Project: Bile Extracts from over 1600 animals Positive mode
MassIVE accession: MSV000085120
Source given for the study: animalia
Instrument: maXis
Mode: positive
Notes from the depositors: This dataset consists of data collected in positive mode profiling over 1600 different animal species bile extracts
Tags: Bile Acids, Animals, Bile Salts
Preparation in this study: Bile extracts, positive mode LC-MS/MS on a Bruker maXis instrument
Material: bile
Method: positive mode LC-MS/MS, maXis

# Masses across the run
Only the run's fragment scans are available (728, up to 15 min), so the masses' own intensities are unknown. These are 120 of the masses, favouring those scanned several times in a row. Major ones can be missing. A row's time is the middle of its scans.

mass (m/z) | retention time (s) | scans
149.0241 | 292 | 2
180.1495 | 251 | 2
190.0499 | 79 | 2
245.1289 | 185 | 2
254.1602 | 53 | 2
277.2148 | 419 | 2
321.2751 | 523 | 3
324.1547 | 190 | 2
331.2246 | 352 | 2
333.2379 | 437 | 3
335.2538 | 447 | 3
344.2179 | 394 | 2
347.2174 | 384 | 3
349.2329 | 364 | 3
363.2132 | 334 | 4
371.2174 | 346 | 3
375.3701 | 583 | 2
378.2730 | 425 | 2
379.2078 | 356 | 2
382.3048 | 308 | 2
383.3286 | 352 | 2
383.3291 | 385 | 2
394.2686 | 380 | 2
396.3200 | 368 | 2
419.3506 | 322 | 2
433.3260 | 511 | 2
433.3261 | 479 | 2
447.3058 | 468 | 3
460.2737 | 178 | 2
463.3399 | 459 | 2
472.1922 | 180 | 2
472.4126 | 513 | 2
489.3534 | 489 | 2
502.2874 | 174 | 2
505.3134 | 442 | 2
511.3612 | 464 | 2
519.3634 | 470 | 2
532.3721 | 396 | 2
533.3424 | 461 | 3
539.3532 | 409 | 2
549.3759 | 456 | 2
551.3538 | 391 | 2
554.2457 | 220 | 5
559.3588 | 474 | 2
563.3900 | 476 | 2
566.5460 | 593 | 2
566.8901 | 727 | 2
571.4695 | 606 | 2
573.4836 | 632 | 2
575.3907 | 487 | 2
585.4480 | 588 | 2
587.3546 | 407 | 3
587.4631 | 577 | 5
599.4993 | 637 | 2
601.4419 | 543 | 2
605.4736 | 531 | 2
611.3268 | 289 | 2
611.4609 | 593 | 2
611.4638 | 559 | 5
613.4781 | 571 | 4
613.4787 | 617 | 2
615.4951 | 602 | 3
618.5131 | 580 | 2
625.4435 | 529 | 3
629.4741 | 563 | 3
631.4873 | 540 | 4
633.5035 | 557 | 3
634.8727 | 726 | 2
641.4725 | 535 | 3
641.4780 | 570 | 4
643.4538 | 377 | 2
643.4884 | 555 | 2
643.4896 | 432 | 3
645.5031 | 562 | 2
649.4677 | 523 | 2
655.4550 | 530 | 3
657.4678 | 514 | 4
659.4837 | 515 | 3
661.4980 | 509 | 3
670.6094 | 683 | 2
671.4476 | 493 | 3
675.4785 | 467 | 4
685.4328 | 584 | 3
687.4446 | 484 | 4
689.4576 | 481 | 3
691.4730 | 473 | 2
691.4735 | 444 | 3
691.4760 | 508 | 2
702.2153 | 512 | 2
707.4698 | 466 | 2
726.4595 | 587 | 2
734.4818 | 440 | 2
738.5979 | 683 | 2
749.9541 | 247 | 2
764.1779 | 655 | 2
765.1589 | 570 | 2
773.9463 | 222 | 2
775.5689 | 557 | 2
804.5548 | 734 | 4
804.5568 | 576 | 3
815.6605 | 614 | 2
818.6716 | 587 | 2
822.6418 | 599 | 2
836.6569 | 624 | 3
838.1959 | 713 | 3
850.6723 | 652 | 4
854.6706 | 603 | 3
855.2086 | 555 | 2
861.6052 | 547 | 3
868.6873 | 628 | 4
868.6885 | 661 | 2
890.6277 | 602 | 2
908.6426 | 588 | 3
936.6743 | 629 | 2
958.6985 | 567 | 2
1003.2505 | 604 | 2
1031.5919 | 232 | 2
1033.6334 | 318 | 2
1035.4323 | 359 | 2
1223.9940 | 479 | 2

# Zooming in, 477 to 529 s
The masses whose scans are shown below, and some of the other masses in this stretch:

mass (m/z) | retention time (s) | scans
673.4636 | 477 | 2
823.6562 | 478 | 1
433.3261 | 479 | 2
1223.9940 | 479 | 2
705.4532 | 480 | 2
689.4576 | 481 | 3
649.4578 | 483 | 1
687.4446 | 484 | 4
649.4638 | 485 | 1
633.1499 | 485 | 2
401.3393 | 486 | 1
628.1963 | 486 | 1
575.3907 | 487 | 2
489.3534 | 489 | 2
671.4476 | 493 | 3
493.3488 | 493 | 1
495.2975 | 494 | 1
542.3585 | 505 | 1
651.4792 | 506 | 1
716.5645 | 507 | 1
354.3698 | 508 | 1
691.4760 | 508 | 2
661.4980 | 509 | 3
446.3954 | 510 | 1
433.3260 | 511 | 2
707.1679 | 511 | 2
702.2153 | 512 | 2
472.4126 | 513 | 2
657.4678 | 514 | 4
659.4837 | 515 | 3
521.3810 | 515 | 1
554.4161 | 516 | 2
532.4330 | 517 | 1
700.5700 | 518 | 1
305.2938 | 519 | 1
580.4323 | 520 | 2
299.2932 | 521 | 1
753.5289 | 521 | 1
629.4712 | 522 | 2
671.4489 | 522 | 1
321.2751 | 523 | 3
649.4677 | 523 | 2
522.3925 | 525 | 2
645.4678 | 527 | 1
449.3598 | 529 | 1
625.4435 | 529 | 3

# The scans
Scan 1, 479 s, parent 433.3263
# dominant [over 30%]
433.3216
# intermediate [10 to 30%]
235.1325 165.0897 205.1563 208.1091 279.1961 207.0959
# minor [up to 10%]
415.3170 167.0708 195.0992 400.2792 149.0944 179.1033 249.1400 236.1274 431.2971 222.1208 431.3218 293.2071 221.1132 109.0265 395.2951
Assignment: Precursor loses H2O to 415.3170.

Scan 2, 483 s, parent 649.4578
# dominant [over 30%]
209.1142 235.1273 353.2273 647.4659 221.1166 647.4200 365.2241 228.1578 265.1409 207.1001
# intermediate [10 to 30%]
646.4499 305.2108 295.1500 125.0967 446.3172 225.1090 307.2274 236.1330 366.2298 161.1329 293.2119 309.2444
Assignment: Fragments with one fitting formula: 161.1329 C12H17+, 125.0967 C8H13O+.

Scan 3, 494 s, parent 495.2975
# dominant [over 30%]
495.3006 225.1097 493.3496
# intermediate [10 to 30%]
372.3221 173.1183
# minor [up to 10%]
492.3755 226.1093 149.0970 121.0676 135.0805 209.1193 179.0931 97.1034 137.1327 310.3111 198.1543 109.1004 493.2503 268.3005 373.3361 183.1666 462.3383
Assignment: Fragments with one fitting formula: 173.1183 C9H17O3+, 149.0970 C10H13O+, 137.1327 C10H17+.

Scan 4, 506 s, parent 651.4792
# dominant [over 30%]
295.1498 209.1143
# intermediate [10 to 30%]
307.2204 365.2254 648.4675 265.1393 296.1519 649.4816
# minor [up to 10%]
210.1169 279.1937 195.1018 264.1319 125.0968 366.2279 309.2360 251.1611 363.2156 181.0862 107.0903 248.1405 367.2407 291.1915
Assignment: Fragments with one fitting formula: 125.0968 C8H13O+.

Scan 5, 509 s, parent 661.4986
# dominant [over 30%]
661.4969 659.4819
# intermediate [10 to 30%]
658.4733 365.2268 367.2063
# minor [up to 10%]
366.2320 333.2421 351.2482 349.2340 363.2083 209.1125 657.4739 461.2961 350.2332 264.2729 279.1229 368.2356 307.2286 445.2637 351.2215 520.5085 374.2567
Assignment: Ranked ion formulas (unconfirmed): C35H69N2O9+ 0.14.

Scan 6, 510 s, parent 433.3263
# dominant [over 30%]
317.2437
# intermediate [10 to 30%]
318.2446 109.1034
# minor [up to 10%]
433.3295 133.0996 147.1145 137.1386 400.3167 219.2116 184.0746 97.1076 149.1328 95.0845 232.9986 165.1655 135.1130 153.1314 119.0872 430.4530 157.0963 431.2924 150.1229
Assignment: Ranked ion formulas (unconfirmed): C22H45N2O6+ 0.16.

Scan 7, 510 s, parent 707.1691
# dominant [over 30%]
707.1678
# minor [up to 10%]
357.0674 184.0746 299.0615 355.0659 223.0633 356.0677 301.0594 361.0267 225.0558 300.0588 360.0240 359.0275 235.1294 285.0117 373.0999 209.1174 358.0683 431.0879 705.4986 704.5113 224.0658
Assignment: Likely siloxane background ion. This scan alone may not settle the call. (p = 0.93)

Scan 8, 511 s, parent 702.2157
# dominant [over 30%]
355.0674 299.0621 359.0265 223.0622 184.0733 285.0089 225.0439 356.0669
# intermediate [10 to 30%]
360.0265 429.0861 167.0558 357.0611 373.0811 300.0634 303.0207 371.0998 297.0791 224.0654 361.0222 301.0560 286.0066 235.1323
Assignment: Likely siloxane background ion. (p = 0.95)

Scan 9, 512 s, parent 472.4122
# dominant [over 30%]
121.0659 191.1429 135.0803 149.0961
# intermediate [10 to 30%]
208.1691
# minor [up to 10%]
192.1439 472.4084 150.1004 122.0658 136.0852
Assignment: Ranked ion formulas (unconfirmed): C31H54NO2+ 0.82. Top candidate: [M+H]+ of C31H53NO2. Assuming C31H54NO2+: peaks explained: 208.1691 C13H22NO+, 191.1429 C13H19O+, 149.0961 C10H13O+, 135.0803 C9H11O+, 121.0659 C8H9O+.

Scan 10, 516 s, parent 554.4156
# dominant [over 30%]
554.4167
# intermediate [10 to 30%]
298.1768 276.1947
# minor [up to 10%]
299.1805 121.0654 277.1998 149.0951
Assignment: C33H57NNaO4+; most likely C33H57NO4 as [M+Na]+. No structure assigned. (p = 0.98).
Peak formulas, by exact mass: 554.4167 C33H57NNaO4+ (precursor); 298.1768 C17H25NNaO2+; 121.0654 C8H9O+

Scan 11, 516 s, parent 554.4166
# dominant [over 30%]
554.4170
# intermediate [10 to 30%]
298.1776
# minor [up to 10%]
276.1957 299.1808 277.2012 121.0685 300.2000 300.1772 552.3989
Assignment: C33H57NNaO4+; most likely C33H57NO4 as [M+Na]+. No structure assigned. (p = 0.97).
Peak formulas, by exact mass: 554.4170 C33H57NNaO4+ (precursor); 298.1776 C17H25NNaO2+; 276.1957 C17H26NO2+

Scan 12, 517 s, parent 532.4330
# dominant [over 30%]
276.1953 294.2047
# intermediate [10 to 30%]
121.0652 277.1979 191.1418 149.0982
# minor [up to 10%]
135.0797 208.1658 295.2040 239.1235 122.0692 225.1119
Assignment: Appears at about the same time as scan 10, and together they fit one molecule, C33H57NO4, as [M+Na]+ there and [M+H]+ here. The ion is then C33H58NO4+.
Peak formulas, by exact mass: 276.1953 C17H26NO2+; 135.0797 C9H11O+; 121.0652 C8H9O+

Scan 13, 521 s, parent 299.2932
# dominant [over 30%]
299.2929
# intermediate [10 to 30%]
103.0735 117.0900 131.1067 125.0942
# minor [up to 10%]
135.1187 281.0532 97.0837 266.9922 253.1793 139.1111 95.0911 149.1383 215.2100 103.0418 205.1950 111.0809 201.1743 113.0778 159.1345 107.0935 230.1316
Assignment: C19H39O2+; most likely C19H38O2 as [M+H]+. No structure assigned.

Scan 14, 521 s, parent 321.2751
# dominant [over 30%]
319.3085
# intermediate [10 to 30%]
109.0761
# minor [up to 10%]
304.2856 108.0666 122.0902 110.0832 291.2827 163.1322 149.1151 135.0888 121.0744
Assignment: Comes out with scan 13, and together they fit one molecule, C19H38O2, as [M+H]+ there and [M+Na]+ here. That would make the ion C19H38NaO2+.

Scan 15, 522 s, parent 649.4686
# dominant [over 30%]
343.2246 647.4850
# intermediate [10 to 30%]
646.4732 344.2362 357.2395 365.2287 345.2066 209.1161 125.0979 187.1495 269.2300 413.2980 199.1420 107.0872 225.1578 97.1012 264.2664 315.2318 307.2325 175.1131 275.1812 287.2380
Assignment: Fragments with one fitting formula: 97.1012 C7H13+.

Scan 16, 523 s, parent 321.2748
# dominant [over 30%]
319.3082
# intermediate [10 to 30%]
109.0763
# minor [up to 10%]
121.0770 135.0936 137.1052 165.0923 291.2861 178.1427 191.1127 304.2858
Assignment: Elutes with scan 13, and the two masses fit one molecule, C19H38O2, as [M+H]+ there and [M+Na]+ here. The ion is then C19H38NaO2+.

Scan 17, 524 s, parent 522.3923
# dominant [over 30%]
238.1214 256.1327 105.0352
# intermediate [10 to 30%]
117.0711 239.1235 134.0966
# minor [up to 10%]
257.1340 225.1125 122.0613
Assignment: The ion is C34H52NO3+. (p = 0.92).
Peak formulas, by exact mass: 256.1327 C16H18NO2+; 238.1214 C16H16NO+; 134.0966 C9H12N+; 117.0711 C9H9+

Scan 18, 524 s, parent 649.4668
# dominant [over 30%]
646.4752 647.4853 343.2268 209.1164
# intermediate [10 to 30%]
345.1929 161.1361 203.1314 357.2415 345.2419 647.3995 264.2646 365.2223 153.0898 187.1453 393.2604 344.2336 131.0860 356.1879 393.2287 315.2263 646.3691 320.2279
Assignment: Fragments with one fitting formula: 131.0860 C10H11+.

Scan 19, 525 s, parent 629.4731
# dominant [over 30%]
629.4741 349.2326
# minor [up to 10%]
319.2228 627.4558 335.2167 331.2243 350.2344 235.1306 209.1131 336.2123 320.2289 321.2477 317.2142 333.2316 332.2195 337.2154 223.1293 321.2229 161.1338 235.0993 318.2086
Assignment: Best ion formula, uncertain: C37H66NaO6+. This ion alone may not settle the call.

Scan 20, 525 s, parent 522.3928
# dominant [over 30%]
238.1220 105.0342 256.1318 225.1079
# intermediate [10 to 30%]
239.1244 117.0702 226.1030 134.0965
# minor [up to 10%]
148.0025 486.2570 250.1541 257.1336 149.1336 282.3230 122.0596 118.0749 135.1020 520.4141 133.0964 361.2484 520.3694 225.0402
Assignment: C34H52NO3+; most likely C34H51NO3 as [M+H]+. No structure assigned. (p = 0.87).
Possible structures for C34H51NO3 [M+H]+ (probability): CCCCCCCCCCCCCCCCCC(=O)OCC(Cc1ccccc1)NC(=O)c1ccccc1 (in silico) 0.21; something else 0.79
Peak formulas, by exact mass: 256.1318 C16H18NO2+; 238.1220 C16H16NO+; 149.1336 C11H17+; 135.1020 C6H15O3+; 134.0965 C9H12N+; 122.0596 C7H8NO+; 117.0702 C9H9+; 105.0342 C7H5O+

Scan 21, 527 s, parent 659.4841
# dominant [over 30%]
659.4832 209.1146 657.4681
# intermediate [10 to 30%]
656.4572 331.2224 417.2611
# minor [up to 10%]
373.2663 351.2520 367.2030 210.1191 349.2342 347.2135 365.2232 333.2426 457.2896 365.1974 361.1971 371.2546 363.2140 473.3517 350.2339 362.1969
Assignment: Best ion formula, uncertain: C38H68NaO7+.

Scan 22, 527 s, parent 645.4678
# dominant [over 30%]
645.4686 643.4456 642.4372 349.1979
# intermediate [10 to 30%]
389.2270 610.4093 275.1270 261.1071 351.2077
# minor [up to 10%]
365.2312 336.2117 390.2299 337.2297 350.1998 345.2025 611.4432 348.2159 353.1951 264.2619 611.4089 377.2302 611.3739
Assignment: Best ion formula, uncertain: C37H66NaO7+. This scan alone may not settle the call.

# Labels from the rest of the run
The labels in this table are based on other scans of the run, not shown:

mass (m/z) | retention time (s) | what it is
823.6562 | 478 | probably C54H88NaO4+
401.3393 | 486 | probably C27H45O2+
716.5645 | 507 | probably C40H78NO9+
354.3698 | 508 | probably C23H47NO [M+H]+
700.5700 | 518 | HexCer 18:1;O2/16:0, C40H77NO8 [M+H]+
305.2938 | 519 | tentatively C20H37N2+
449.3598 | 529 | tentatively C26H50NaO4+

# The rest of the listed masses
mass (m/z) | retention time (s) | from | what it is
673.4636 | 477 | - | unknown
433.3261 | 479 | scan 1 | unknown
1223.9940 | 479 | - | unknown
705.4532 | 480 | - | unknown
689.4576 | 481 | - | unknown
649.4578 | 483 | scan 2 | unknown
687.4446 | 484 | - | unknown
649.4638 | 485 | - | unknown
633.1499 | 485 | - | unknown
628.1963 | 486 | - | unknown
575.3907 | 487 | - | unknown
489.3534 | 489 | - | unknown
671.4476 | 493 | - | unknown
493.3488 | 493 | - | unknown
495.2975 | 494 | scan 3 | unknown
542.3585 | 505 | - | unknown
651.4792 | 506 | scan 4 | unknown
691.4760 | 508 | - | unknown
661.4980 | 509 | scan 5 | unknown
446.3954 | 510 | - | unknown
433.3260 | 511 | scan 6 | unknown
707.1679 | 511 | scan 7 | probably a siloxane background ion
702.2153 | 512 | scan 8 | probably a siloxane background ion
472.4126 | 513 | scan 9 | unknown
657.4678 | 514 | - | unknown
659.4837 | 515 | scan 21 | tentatively C38H68NaO7+
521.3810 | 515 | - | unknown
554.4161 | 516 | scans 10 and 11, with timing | probably [M+Na]+ of the molecule that gives 532.4330 (C33H57NO4)
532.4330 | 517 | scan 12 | probably C33H57NO4 [M+H]+
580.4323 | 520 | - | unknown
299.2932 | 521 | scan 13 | probably C19H38O2 [M+H]+
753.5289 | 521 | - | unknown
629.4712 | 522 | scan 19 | tentatively C37H66NaO6+
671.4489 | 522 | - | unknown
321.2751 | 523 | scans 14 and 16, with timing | probably [M+Na]+ of the molecule that gives 299.2932 (C19H38O2)
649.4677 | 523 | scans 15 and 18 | unknown
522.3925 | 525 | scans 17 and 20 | probably C34H51NO3 [M+H]+
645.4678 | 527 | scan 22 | tentatively C37H66NaO7+
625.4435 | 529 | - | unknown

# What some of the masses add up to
- At 517 s, 2 masses probably come from one molecule, C33H57NO4: 532.4330 [M+H]+ and 554.4161 [M+Na]+.
- At 521 s, 2 masses probably come from one molecule, C19H38O2: 299.2932 [M+H]+ and 321.2751 [M+Na]+.